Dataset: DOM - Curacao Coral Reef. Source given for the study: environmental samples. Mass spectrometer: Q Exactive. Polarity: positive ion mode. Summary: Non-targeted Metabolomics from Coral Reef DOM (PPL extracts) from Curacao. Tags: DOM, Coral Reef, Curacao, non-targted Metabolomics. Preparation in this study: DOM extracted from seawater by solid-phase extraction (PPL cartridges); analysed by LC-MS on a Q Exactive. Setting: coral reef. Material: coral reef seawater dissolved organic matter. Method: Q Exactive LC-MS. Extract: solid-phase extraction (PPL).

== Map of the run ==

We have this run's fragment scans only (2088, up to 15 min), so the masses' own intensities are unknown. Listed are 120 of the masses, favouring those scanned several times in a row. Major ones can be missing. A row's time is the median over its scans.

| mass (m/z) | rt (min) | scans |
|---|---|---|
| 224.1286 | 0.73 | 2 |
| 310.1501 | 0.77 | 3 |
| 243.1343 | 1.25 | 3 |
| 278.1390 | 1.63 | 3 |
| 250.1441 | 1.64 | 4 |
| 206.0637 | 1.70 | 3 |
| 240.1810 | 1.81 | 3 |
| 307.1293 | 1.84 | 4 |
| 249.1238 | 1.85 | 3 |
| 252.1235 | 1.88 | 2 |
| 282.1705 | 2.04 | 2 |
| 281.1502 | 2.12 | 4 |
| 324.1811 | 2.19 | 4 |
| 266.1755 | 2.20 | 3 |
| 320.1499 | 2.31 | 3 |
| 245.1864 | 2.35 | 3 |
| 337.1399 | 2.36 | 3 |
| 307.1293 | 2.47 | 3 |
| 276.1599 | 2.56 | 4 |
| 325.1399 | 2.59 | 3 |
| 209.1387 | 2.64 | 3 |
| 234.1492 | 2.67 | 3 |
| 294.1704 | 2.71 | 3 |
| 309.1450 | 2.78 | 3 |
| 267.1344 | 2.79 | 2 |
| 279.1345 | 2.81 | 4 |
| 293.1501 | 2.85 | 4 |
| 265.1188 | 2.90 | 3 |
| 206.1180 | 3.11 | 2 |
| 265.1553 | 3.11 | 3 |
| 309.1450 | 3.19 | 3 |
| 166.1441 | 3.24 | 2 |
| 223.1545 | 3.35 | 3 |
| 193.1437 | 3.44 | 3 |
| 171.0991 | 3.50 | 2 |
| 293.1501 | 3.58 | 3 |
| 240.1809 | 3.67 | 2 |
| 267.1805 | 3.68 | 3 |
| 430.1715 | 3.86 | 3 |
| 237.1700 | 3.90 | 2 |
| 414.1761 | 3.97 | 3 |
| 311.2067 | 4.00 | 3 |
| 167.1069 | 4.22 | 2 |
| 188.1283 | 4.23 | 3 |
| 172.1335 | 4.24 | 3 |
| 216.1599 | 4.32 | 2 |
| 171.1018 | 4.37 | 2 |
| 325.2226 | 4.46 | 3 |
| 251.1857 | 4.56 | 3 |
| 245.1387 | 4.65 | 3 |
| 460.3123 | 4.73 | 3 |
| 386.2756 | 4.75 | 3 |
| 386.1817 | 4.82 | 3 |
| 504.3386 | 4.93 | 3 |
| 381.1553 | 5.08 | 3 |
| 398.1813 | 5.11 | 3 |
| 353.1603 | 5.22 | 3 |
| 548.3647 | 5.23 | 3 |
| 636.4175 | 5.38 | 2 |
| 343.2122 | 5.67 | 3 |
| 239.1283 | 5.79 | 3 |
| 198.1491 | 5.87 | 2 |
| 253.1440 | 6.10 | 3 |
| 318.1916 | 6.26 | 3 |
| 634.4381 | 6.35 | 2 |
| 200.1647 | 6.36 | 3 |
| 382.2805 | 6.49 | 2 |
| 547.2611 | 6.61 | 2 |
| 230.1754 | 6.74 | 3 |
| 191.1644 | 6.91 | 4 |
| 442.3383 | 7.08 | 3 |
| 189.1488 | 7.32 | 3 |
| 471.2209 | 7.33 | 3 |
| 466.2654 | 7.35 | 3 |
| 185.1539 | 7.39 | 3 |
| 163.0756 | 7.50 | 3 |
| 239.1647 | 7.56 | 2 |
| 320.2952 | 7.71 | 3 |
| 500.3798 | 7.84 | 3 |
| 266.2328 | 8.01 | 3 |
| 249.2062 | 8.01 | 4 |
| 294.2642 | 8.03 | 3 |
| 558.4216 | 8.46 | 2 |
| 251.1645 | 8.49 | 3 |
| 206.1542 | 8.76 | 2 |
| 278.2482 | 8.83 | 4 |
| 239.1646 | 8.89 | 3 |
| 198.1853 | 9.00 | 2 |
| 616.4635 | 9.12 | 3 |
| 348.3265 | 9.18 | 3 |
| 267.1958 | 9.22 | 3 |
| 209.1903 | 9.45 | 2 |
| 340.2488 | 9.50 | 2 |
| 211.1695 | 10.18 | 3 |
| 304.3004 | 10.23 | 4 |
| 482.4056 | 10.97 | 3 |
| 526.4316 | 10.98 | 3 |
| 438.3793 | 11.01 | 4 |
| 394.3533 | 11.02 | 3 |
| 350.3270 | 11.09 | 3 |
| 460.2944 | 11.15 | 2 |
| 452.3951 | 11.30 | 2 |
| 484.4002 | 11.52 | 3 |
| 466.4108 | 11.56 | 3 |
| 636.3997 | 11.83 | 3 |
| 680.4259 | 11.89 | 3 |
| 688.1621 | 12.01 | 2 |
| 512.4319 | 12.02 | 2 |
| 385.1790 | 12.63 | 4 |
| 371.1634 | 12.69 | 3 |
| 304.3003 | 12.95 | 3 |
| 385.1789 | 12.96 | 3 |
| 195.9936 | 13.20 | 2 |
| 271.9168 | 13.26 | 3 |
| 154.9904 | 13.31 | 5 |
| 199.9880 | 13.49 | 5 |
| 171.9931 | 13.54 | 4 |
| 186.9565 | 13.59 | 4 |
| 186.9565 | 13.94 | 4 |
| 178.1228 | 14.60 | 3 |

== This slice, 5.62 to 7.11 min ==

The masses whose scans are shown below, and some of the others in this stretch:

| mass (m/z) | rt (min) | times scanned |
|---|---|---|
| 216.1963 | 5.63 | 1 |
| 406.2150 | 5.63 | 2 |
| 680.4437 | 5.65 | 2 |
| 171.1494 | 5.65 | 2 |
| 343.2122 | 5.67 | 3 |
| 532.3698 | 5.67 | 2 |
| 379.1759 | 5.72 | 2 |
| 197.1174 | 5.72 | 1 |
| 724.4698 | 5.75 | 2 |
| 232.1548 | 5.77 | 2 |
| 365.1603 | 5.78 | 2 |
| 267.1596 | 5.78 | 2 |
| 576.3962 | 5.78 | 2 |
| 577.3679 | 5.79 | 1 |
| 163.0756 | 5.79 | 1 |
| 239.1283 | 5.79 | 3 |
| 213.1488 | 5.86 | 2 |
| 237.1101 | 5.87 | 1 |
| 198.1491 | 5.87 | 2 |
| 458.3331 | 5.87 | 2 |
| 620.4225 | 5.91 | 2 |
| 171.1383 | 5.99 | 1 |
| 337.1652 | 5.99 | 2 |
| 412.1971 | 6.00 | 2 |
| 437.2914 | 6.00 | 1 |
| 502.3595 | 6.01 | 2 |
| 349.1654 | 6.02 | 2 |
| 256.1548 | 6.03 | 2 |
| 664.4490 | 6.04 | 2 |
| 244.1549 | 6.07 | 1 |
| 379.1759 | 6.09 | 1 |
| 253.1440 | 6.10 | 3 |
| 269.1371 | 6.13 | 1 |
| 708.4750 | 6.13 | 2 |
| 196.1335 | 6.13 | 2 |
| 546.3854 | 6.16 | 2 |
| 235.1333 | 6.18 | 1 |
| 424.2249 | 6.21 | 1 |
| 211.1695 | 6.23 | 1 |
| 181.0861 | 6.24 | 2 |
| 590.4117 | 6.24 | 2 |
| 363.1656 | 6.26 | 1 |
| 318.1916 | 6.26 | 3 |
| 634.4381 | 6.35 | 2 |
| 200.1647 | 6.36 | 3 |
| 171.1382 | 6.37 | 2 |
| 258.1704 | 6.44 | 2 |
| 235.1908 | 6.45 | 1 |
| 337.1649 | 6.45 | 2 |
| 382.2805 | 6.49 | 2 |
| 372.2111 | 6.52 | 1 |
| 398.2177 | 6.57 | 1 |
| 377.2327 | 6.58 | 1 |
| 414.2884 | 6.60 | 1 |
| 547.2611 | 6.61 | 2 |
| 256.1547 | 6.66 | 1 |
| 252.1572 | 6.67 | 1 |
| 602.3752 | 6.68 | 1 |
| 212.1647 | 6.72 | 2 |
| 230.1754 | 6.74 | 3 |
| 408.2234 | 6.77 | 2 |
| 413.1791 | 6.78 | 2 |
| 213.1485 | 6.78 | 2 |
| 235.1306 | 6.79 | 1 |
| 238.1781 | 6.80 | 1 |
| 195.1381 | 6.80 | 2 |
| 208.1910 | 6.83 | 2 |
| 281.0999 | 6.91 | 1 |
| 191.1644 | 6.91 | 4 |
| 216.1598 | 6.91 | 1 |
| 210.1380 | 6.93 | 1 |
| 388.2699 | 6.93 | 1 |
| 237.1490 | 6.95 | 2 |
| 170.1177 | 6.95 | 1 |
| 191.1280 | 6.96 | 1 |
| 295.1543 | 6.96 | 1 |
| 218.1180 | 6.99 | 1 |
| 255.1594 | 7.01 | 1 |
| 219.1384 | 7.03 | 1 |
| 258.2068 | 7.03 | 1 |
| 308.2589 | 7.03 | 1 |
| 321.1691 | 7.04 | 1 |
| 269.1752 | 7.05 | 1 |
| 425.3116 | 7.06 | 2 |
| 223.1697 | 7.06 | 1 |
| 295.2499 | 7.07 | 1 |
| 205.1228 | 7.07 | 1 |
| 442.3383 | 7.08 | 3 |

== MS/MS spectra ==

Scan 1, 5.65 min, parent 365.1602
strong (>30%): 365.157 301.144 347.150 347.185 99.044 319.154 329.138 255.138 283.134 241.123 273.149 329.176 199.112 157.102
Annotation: Ion C19H25O7+, likely [M+H]+ of C19H24O7; structure open.
Annotated peaks:
  m/z 99.044 C5H7O2+
  m/z 157.102 C12H13+
  m/z 199.112 C14H15O+ (loss of C5H10O6)
  m/z 241.123 C16H17O2+ (loss of C3H8O5)
  m/z 255.138 C17H19O2+ (loss of C2H6O5)
  m/z 273.149 C17H21O3+ (loss of C2H4O4)
  m/z 283.134 C18H19O3+
  m/z 301.144 C18H21O4+ (loss of CH2O2 + H2O)
  m/z 319.154 C18H23O5+ (loss of CH2O2)
  m/z 329.138 C19H21O5+ (loss of 2 H2O)
  m/z 347.150 C19H23O6+ (loss of H2O)
  m/z 365.157 C19H25O7+ (precursor)

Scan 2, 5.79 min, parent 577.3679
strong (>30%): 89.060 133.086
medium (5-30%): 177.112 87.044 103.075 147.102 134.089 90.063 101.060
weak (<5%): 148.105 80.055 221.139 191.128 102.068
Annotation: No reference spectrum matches. No formula scored well. Fragments with one fitting formula: 147.102 C7H15O3+, 133.086 C6H13O3+, 103.075 C5H11O2+, 101.060 C5H9O2+, 89.060 C4H9O2+, 87.044 C4H7O2+. Often a marker: 133.086 (polyethylene glycol unit), 89.060 (polyethylene glycol unit); isomers are possible.

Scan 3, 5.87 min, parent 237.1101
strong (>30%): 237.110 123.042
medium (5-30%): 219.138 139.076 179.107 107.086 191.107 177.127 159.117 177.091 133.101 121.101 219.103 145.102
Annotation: Ion C11H18NaO4+, likely [M+Na]+ of C11H18O4; structure open. Another ion of the same compound would help confirm this.
Annotated peaks:
  m/z 107.086 C8H11+ (loss of C3H7NaO4)
  m/z 121.101 C9H13+ (loss of C2H5NaO4)
  m/z 123.042 C5H8NaO2+ (loss of C6H10O2)
  m/z 133.101 C10H13+
  m/z 139.076 C8H11O2+ (loss of C3H7NaO2)
  m/z 145.102 C11H13+
  m/z 177.091 C11H13O2+
  m/z 179.107 C11H15O2+
  m/z 237.110 C11H18NaO4+ (precursor)

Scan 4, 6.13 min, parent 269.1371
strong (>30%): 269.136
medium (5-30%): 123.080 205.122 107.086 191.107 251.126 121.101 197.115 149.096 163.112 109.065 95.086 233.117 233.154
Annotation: Best ion formula, uncertain: C12H22NaO5+. Another ion of the same compound would help confirm this.
Annotated peaks:
  m/z 95.086 C7H11+ (loss of C5H11NaO5)
  m/z 107.086 C8H11+
  m/z 109.065 C7H9O+
  m/z 121.101 C9H13+
  m/z 123.080 C8H11O+
  m/z 149.096 C10H13O+
  m/z 163.112 C11H15O+
  m/z 191.107 C12H15O2+
  m/z 197.115 C9H18NaO3+ (loss of C3H4O2)
  m/z 251.126 C12H20NaO4+ (loss of H2O)
  m/z 269.136 C12H22NaO5+ (precursor)

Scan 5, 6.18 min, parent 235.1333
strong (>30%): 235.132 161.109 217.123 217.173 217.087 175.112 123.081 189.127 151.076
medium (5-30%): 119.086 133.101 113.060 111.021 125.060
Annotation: Composition C14H19O3+; not identified further.
Annotated peaks:
  m/z 113.060 C6H9O2+ (loss of C8H10O)
  m/z 119.086 C9H11+ (loss of C5H8O3)
  m/z 123.081 C8H11O+ (loss of C6H8O2)
  m/z 125.060 C7H9O2+ (loss of C7H10O)
  m/z 133.101 C10H13+ (loss of C4H6O3)
  m/z 151.076 C9H11O2+ (loss of C5H8O)
  m/z 175.112 C12H15O+ (loss of C2H4O2)
  m/z 189.127 C13H17O+ (loss of CH2O2)
  m/z 217.123 C14H17O2+ (loss of H2O)
  m/z 235.132 C14H19O3+ (precursor)

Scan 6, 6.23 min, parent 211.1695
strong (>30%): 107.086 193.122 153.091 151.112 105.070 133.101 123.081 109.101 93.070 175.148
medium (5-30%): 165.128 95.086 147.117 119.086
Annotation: Ion C13H23O2+, likely [M+H]+ of C13H22O2; structure open.
Annotated peaks:
  m/z 93.070 C7H9+ (loss of C6H14O2)
  m/z 95.086 C7H11+ (loss of C6H12O2)
  m/z 105.070 C8H9+
  m/z 107.086 C8H11+ (loss of C5H12O2)
  m/z 109.101 C8H13+ (loss of C5H10O2)
  m/z 123.081 C8H11O+ (loss of C5H12O)
  m/z 133.101 C10H13+
  m/z 147.117 C11H15+
  m/z 151.112 C10H15O+ (loss of C3H8O)
  m/z 153.091 C9H13O2+ (loss of C4H10)
  m/z 165.128 C11H17O+ (loss of C2H6O)
  m/z 175.148 C13H19+ (loss of 2 H2O)

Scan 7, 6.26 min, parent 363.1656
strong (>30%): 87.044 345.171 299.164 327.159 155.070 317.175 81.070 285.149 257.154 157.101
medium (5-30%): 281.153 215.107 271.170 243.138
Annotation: [M+H]+ of C16H26O9; a weak lead is CC(O)CC(=O)OC(C)CC(=O)OC(C)CC(=O)OC(C)CC(=O)O or something close to it.
Annotated peaks:
  m/z 81.070 C6H9+
  m/z 87.044 C4H7O2+
  m/z 155.070 C8H11O3+
  m/z 157.101 C12H13+
  m/z 215.107 C14H15O2+
Chance of each structure for C16H26O9 [M+H]+:
  CC(O)CC(=O)OC(C)CC(=O)OC(C)CC(=O)OC(C)CC(=O)O: 35%
  something else: 65%

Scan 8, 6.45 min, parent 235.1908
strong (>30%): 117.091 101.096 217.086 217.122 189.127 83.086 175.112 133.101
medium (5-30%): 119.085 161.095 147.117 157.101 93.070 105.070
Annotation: Ion C12H27O4+, likely [M+H]+ of C12H26O4; structure open.

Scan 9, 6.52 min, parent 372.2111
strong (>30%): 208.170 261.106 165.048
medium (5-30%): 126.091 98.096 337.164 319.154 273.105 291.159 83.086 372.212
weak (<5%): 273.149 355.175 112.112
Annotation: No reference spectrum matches. Tentative formulas, best first: C21H30N3OS+, score 0.46. Fragments with one fitting formula: 126.091 C7H12NO+, 98.096 C6H12N+, 83.086 C6H11+.

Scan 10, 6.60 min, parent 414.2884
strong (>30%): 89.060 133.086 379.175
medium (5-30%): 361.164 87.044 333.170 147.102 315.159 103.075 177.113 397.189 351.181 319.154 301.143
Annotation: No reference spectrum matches. No formula scored well. Fragments with one fitting formula: 147.102 C7H15O3+, 133.086 C6H13O3+, 103.075 C5H11O2+, 89.060 C4H9O2+, 87.044 C4H7O2+. Often a marker: 133.086 (polyethylene glycol unit), 89.060 (polyethylene glycol unit); isomers are possible.

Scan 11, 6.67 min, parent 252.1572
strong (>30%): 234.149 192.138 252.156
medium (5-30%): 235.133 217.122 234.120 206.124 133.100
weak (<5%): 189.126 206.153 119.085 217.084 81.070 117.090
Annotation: Composition C12H23NNaO3+; not identified further. Another ion of the same compound would help confirm this.

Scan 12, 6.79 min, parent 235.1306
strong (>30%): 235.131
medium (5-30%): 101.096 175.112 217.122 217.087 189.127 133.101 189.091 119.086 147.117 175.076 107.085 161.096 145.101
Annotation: Ion C12H20NaO3+, likely [M+Na]+ of C12H20O3; structure open.
Annotated peaks:
  m/z 101.096 C6H13O+ (loss of C6H7NaO2)
  m/z 107.085 C8H11+ (loss of C4H9NaO3)
  m/z 119.086 C9H11+
  m/z 133.101 C10H13+
  m/z 145.101 C11H13+
  m/z 147.117 C11H15+
  m/z 161.096 C11H13O+
  m/z 175.112 C12H15O+
  m/z 235.131 C12H20NaO3+ (precursor)

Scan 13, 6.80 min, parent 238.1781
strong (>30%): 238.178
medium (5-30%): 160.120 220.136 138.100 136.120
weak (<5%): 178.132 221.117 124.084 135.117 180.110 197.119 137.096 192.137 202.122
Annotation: Composition C12H25NNaO2+; not identified further. Another ion of the same compound would help confirm this.

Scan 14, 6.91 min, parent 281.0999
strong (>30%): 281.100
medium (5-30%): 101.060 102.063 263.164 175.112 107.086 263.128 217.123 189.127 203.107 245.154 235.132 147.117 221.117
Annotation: Ion C12H18NaO6+, likely [M+Na]+ of C12H18O6; structure open. Another ion of the same compound would help confirm this.
Annotated peaks:
  m/z 101.060 C5H9O2+ (loss of C7H9NaO4)
  m/z 107.086 C8H11+ (loss of C4H7NaO6)
  m/z 281.100 C12H18NaO6+ (precursor)

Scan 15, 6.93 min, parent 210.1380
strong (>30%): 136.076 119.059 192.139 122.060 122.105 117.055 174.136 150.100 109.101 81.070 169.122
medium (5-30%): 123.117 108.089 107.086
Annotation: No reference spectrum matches. No formula scored well. Fragments with one fitting formula: 169.122 C10H17O2+, 136.076 C8H10NO+. Often a marker: 136.076 (tyrosine immonium); isomers are possible.

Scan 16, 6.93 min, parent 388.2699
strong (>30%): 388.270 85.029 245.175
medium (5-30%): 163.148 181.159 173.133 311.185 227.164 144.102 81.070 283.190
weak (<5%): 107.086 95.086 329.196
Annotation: Fragments are those of a acylcarnitine. Mass fits CAR 13:1;O2, C20H37NO6, as [M+H]+.
Annotated peaks:
  m/z 81.070 C6H9+
  m/z 85.029 C4H5O2+
  m/z 95.086 C7H11+
  m/z 107.086 C8H11+
  m/z 144.102 C7H14NO2+
  m/z 163.148 C12H19+
  m/z 173.133 C13H17+
  m/z 181.159 C12H21O+
  m/z 227.164 C13H23O3+ (loss of C7H15NO3)
  m/z 245.175 C13H25O4+ (loss of C7H13NO2)
  m/z 283.190 C16H27O4+ (loss of C4H11NO2)
  m/z 311.185 C17H27O5+
  m/z 329.196 C17H29O6+ (loss of C3H9N)
  m/z 388.270 C20H38NO6+ (precursor)

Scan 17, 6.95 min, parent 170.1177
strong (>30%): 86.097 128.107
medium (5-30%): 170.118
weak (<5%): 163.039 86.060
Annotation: Composition C9H16NO2+; not identified further. Possibly formed in the source.
Annotated peaks:
  m/z 86.097 C5H12N+ (loss of C4H4O2)
  m/z 128.107 C7H14NO+ (loss of C2H2O)
  m/z 170.118 C9H16NO2+ (precursor)

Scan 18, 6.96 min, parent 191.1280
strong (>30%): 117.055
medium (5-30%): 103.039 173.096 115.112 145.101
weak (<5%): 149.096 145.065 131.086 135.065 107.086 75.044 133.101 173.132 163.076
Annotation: Ion C9H19O4+, likely [M+H]+ of C9H18O4; structure open.
Annotated peaks:
  m/z 103.039 C4H7O3+ (loss of C5H12O)
  m/z 115.112 C7H15O+ (loss of C2H4O3)
  m/z 117.055 C5H9O3+ (loss of C4H10O)

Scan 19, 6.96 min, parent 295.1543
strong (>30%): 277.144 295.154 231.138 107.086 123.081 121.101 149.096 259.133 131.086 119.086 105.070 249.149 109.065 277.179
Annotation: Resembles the [M+H-2H2O]+ spectrum of Dihydroartemisinin (CC1CCC2C(C)C(O)OC3OC4(C)CCC1C32OO4, m/z 249.1485); the precursor differs by +CH2O2. Ion formula C16H23O5+. The scaffold is a hypothesis.
Annotated peaks:
  m/z 105.070 C8H9+ (loss of C8H14O5)
  m/z 107.086 C8H11+ (loss of C8H12O5)
  m/z 109.065 C7H9O+ (loss of C9H14O4)
  m/z 119.086 C9H11+ (loss of C7H12O5)
  m/z 121.101 C9H13+ (loss of C7H10O5)
  m/z 123.081 C8H11O+ (loss of C8H12O4)
  m/z 131.086 C10H11+ (loss of C6H12O5)
  m/z 149.096 C10H13O+ (loss of C6H10O4)
  m/z 231.138 C15H19O2+ (loss of CH2O2 + H2O)
  m/z 249.149 C15H21O3+ (loss of CH2O2)
  m/z 259.133 C16H19O3+ (loss of 2 H2O)
  m/z 277.144 C16H21O4+ (loss of H2O)
  m/z 295.154 C16H23O5+ (precursor)

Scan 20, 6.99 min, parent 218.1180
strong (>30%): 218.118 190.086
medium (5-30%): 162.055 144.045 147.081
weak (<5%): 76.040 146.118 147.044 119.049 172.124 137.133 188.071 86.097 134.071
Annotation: Ion C13H16NO2+, likely [M+H]+ of C13H15NO2; structure open.
Annotated peaks:
  m/z 76.040 C2H6NO2+ (loss of C11H10)
  m/z 144.045 C9H6NO+ (loss of C4H10O)
  m/z 147.044 C9H7O2+ (loss of C4H9N)
  m/z 147.081 C10H11O+ (loss of C3H5NO)
  m/z 162.055 C9H8NO2+ (loss of C4H8)
  m/z 190.086 C11H12NO2+ (loss of C2H4)
  m/z 218.118 C13H16NO2+ (precursor)
Chance of each structure for C13H15NO2 [M+H]+:
  2,4-diethoxyquinoline, CCOc1cc(OCC)c2ccccc2n1: 11%
  something else: 89%

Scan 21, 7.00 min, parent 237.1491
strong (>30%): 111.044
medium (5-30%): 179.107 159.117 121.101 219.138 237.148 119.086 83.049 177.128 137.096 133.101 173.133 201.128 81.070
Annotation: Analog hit: 7-methylidene-10-oxo-4-propan-2-ylundec-5-enoic acid | C=C(C=CC(CCC(=O)O)C(C)C)CCC(C)=O | [M+H]+ | delta -16.0313 | -CH4. So [M+H]+ of C14H20O3. Treat the relationship as a lead only.
Annotated peaks:
  m/z 81.070 C6H9+ (loss of C8H12O3)
  m/z 111.044 C6H7O2+ (loss of C8H14O)
  m/z 119.086 C9H11+ (loss of C5H10O3)
  m/z 121.101 C9H13+ (loss of C5H8O3)
  m/z 133.101 C10H13+ (loss of C4H8O3)
  m/z 137.096 C9H13O+ (loss of C5H8O2)
  m/z 159.117 C12H15+ (loss of C2H6O3)
  m/z 173.133 C13H17+ (loss of CH2O2 + H2O)
  m/z 177.128 C12H17O+ (loss of C2H4O2)
  m/z 179.107 C11H15O2+ (loss of C3H6O)
  m/z 201.128 C14H17O+ (loss of 2 H2O)
  m/z 219.138 C14H19O2+ (loss of H2O)
  m/z 237.148 C14H21O3+ (precursor)

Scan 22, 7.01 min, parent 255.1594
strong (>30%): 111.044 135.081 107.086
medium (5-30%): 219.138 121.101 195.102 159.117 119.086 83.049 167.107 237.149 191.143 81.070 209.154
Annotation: Ion C14H23O4+, likely [M+H]+ of C14H22O4; structure open.
Annotated peaks:
  m/z 81.070 C6H9+ (loss of C8H14O4)
  m/z 83.049 C5H7O+ (loss of C9H16O3)
  m/z 107.086 C8H11+ (loss of C6H12O4)
  m/z 111.044 C6H7O2+ (loss of C8H16O2)
  m/z 119.086 C9H11+ (loss of C5H12O4)
  m/z 121.101 C9H13+ (loss of C5H10O4)
  m/z 135.081 C9H11O+ (loss of C5H12O3)
  m/z 159.117 C12H15+
  m/z 167.107 C10H15O2+ (loss of C4H8O2)
  m/z 191.143 C13H19O+ (loss of CH2O2 + H2O)
  m/z 195.102 C11H15O3+ (loss of C3H8O)
  m/z 209.154 C13H21O2+ (loss of CH2O2)
  m/z 219.138 C14H19O2+ (loss of 2 H2O)
  m/z 237.149 C14H21O3+ (loss of H2O)

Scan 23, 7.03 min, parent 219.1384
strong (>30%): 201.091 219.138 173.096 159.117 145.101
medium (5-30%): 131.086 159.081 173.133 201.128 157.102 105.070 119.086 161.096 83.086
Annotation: Appears at about the same time as scan 22, and the two masses fit one molecule, C14H22O4, as [M+H]+ there and [M+H-2H2O]+ here. The ion is then C14H19O2+.
Annotated peaks:
  m/z 83.086 C6H11+ (loss of C8H8O2)
  m/z 105.070 C8H9+ (loss of C6H10O2)
  m/z 119.086 C9H11+ (loss of C5H8O2)
  m/z 131.086 C10H11+ (loss of C4H8O2)
  m/z 145.101 C11H13+ (loss of C3H6O2)
  m/z 157.102 C12H13+ (loss of C2H6O2)
  m/z 159.081 C11H11O+ (loss of C3H8O)
  m/z 159.117 C12H15+ (loss of C2H4O2)
  m/z 161.096 C11H13O+ (loss of C3H6O)
  m/z 173.096 C12H13O+ (loss of C2H6O)
  m/z 173.133 C13H17+ (loss of CH2O2)
  m/z 201.128 C14H17O+ (loss of H2O)
  m/z 219.138 C14H19O2+ (precursor)

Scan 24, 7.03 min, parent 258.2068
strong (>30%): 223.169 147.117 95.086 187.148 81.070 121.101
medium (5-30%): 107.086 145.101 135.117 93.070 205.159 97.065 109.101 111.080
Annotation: Ion C14H28NO3+, likely [M+NH4]+ of C14H24O3; structure open.
Annotated peaks:
  m/z 81.070 C6H9+ (loss of C8H19NO3)
  m/z 93.070 C7H9+
  m/z 95.086 C7H11+ (loss of C7H17NO3)
  m/z 97.065 C6H9O+ (loss of C8H19NO2)
  m/z 107.086 C8H11+
  m/z 109.101 C8H13+ (loss of C6H15NO3)
  m/z 111.080 C7H11O+ (loss of C7H17NO2)
  m/z 121.101 C9H13+
  m/z 135.117 C10H15+
  m/z 145.101 C11H13+
  m/z 147.117 C11H15+
  m/z 187.148 C14H19+
  m/z 205.159 C14H21O+ (loss of 2 H2O + NH3)
  m/z 223.169 C14H23O2+ (loss of H2O + NH3)

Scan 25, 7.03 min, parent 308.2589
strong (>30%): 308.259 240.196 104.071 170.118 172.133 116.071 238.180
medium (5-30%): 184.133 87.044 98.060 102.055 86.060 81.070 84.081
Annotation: Composition C19H34NO2+; not identified further.
Annotated peaks:
  m/z 81.070 C6H9+
  m/z 84.081 C5H10N+
  m/z 86.060 C4H8NO+
  m/z 87.044 C4H7O2+
  m/z 98.060 C5H8NO+
  m/z 102.055 C4H8NO2+
  m/z 104.071 C4H10NO2+
  m/z 116.071 C5H10NO2+ (loss of C14H24)
  m/z 170.118 C9H16NO2+ (loss of C10H18)
  m/z 172.133 C9H18NO2+ (loss of C10H16)
  m/z 184.133 C10H18NO2+ (loss of C9H16)
  m/z 238.180 C14H24NO2+ (loss of C5H10)
  m/z 240.196 C14H26NO2+ (loss of C5H8)
  m/z 308.259 C19H34NO2+ (precursor)

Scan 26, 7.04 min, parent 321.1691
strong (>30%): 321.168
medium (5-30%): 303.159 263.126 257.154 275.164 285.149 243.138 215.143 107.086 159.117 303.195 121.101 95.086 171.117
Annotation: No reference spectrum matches. No formula scored well. Losses from the precursor: H2O to 303.159, 2 H2O to 285.149, CH2O2 to 275.164, CH2O2 + H2O to 257.154. Fragments with one fitting formula: 171.117 C13H15+, 159.117 C12H15+, 121.101 C9H13+, 107.086 C8H11+, 95.086 C7H11+.

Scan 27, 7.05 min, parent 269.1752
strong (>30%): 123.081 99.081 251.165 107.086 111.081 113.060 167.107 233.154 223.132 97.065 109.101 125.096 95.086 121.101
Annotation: Composition C15H25O4+; not identified further.
Annotated peaks:
  m/z 95.086 C7H11+ (loss of C8H14O4)
  m/z 97.065 C6H9O+ (loss of C9H16O3)
  m/z 99.081 C6H11O+ (loss of C9H14O3)
  m/z 107.086 C8H11+ (loss of C7H14O4)
  m/z 109.101 C8H13+ (loss of C7H12O4)
  m/z 111.081 C7H11O+ (loss of C8H14O3)
  m/z 113.060 C6H9O2+ (loss of C9H16O2)
  m/z 121.101 C9H13+ (loss of C6H12O4)
  m/z 123.081 C8H11O+ (loss of C7H14O3)
  m/z 125.096 C8H13O+ (loss of C7H12O3)
  m/z 167.107 C10H15O2+ (loss of C5H10O2)
  m/z 223.132 C13H19O3+ (loss of C2H6O)
  m/z 233.154 C15H21O2+ (loss of 2 H2O)
  m/z 251.165 C15H23O3+ (loss of H2O)

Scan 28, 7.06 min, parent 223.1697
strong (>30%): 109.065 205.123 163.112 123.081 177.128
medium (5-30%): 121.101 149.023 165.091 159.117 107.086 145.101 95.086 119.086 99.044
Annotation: Comes out with scan 24, and the two masses fit one molecule, C14H24O3, as [M+NH4]+ there and [M+H-H2O]+ here. So this ion is probably C14H23O2+.
Annotated peaks:
  m/z 95.086 C7H11+ (loss of C7H12O2)
  m/z 99.044 C5H7O2+ (loss of C9H16)
  m/z 107.086 C8H11+ (loss of C6H12O2)
  m/z 109.065 C7H9O+ (loss of C7H14O)
  m/z 119.086 C9H11+ (loss of C5H12O2)
  m/z 121.101 C9H13+ (loss of C5H10O2)
  m/z 123.081 C8H11O+ (loss of C6H12O)
  m/z 145.101 C11H13+
  m/z 159.117 C12H15+
  m/z 163.112 C11H15O+ (loss of C3H8O)
  m/z 165.091 C10H13O2+ (loss of C4H10)
  m/z 177.128 C12H17O+ (loss of C2H6O)

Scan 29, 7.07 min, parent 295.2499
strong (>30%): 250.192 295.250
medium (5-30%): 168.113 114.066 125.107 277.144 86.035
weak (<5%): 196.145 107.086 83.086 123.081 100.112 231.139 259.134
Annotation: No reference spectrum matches. Tentative formulas, best first: C16H31N4O+, score 0.25. Losses from the precursor: C2H7N to 250.192. Fragments with one fitting formula: 168.113 C8H14N3O+, 125.107 C7H13N2+, 114.066 C4H8N3O+.

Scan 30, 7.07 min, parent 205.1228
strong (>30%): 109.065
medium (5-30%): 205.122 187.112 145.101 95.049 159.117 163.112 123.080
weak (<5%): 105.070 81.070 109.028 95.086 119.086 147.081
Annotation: Composition C13H17O2+; not identified further.
Annotated peaks:
  m/z 81.070 C6H9+ (loss of C7H8O2)
  m/z 95.049 C6H7O+ (loss of C7H10O)
  m/z 95.086 C7H11+ (loss of C6H6O2)
  m/z 105.070 C8H9+ (loss of C5H8O2)
  m/z 109.028 C6H5O2+ (loss of C7H12)
  m/z 109.065 C7H9O+ (loss of C6H8O)
  m/z 119.086 C9H11+ (loss of C4H6O2)
  m/z 123.080 C8H11O+ (loss of C5H6O)
  m/z 145.101 C11H13+ (loss of C2H4O2)
  m/z 159.117 C12H15+ (loss of CH2O2)
  m/z 163.112 C11H15O+ (loss of C2H2O)
  m/z 187.112 C13H15O+ (loss of H2O)
  m/z 205.122 C13H17O2+ (precursor)

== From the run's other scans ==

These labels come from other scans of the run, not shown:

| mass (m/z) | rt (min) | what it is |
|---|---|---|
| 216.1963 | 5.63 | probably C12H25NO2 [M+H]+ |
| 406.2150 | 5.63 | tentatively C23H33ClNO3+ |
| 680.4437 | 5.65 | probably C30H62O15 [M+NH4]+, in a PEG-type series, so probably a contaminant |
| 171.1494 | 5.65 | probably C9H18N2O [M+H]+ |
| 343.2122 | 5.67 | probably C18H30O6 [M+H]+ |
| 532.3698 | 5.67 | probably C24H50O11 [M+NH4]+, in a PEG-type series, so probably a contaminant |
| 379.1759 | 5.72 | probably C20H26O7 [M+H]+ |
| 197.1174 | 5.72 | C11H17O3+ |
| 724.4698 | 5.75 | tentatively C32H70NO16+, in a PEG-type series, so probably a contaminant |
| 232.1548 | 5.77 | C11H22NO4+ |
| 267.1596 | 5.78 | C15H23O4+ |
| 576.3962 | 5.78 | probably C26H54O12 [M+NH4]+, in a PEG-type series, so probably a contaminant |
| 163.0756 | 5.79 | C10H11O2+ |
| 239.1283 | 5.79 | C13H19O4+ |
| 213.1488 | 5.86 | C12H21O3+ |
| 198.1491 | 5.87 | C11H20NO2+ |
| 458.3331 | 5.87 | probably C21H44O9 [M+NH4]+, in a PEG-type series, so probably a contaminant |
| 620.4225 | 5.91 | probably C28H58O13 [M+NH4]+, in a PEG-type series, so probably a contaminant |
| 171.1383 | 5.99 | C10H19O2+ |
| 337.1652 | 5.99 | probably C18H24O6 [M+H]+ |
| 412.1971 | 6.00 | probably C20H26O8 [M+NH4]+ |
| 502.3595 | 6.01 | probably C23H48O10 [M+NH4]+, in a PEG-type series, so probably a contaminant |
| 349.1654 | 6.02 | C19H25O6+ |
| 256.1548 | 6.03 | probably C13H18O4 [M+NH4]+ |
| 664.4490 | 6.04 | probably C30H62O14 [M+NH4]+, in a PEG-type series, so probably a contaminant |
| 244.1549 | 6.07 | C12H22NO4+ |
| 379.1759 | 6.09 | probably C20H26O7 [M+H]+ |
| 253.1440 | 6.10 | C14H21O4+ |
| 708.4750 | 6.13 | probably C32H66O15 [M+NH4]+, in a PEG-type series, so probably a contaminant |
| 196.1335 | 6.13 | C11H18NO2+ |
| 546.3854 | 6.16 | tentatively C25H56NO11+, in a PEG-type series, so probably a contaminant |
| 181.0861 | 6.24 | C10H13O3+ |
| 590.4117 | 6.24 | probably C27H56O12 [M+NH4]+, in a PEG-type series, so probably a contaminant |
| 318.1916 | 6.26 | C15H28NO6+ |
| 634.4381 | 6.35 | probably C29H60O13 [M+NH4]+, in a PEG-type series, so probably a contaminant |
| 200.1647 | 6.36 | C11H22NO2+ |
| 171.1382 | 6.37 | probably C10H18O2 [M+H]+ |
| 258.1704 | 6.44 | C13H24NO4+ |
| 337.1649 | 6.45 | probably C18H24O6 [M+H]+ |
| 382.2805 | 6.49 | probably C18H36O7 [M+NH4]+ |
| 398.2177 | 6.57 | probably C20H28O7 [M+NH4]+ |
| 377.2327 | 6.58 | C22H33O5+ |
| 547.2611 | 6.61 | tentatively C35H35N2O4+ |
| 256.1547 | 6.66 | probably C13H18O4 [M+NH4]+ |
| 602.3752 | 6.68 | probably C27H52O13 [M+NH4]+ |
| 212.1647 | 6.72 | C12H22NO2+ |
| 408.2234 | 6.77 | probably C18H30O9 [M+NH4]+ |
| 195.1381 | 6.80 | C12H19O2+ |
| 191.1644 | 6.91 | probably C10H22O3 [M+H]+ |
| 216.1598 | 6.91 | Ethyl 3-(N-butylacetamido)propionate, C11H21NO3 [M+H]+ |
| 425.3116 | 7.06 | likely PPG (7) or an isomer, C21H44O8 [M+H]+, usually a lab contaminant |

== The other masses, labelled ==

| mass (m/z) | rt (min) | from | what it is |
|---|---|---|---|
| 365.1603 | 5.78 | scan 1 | probably C19H24O7 [M+H]+ |
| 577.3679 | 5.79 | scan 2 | unknown |
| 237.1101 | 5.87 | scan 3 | probably C11H18O4 [M+Na]+ |
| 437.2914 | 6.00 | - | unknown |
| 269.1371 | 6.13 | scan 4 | tentatively C12H22NaO5+ |
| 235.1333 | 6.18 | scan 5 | C14H19O3+ |
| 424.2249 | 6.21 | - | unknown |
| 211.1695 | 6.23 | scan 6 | probably C13H22O2 [M+H]+ |
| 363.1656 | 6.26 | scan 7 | tentatively CC(O)CC(=O)OC(C)CC(=O)OC(C)CC(=O)OC(C)CC(=O)O or an isomer, C16H26O9 [M+H]+ |
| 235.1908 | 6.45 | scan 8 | probably C12H26O4 [M+H]+ |
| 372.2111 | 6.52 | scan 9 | unknown |
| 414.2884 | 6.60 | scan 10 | unknown |
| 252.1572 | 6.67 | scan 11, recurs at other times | probably C12H23NNaO3+ (perhaps background, or a peak's tail) |
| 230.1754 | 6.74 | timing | probably [M+NH4]+ of the molecule that gives 235.1306 (C12H20O3) |
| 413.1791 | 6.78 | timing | probably [M+Na]+ of the molecule that gives 408.2234 (C18H30O9) |
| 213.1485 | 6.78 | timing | probably [M+H]+ of the molecule that gives 235.1306 (C12H20O3) |
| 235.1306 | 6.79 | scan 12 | probably C12H20O3 [M+Na]+ |
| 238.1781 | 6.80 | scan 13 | probably C12H25NNaO2+ |
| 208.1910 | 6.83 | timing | probably [M+NH4]+ of the molecule that gives 191.1644 (C10H22O3) |
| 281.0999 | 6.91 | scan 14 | probably C12H18O6 [M+Na]+ |
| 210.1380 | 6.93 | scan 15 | unknown |
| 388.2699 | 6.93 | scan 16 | CAR 13:1;O2, C20H37NO6 [M+H]+ |
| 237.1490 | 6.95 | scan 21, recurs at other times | probably C14H20O3 [M+H]+ (perhaps background, or a peak's tail) |
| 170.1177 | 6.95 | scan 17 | C9H16NO2+ |
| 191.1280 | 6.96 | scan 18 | probably C9H18O4 [M+H]+ |
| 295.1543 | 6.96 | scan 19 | C16H23O5+ |
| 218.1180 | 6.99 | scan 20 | probably C13H15NO2 [M+H]+ |
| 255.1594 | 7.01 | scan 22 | probably C14H22O4 [M+H]+ |
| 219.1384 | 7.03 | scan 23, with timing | probably [M+H-2H2O]+ of the molecule that gives 255.1594 (C14H22O4) |
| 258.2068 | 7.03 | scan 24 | probably C14H24O3 [M+NH4]+ |
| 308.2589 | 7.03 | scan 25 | C19H34NO2+ |
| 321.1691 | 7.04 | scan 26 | unknown |
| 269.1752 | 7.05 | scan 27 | C15H25O4+ |
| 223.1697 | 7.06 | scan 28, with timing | probably [M+H-H2O]+ of the molecule that gives 258.2068 (C14H24O3) |
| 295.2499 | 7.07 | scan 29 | unknown |
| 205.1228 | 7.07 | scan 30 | C13H17O2+ |
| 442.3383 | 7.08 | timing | probably [M+NH4]+ of the molecule that gives 425.3116 (likely PPG (7) or an isomer), usually a lab contaminant |

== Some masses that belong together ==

- At 6.77 min, 2 masses probably come from one molecule, C18H30O9: 408.2234 [M+NH4]+ and 413.1791 [M+Na]+.
- At 6.79 min, 3 masses probably come from one molecule, C12H20O3: 235.1306 [M+Na]+, 213.1485 [M+H]+ and 230.1754 [M+NH4]+.
- At 6.91 min, 2 masses probably come from one molecule, C10H22O3: 191.1644 [M+H]+ and 208.1910 [M+NH4]+.
- At 7.01 min, 2 masses probably come from one molecule, C14H22O4: 255.1594 [M+H]+ and 219.1384 [M+H-2H2O]+.
- At 7.03 min, 2 masses probably come from one molecule, C14H24O3: 258.2068 [M+NH4]+ and 223.1697 [M+H-H2O]+.
- At 7.06 min, 2 masses probably come from one molecule, likely PPG (7) or an isomer (C21H44O8), usually a lab contaminant: 425.3116 [M+H]+ and 442.3383 [M+NH4]+.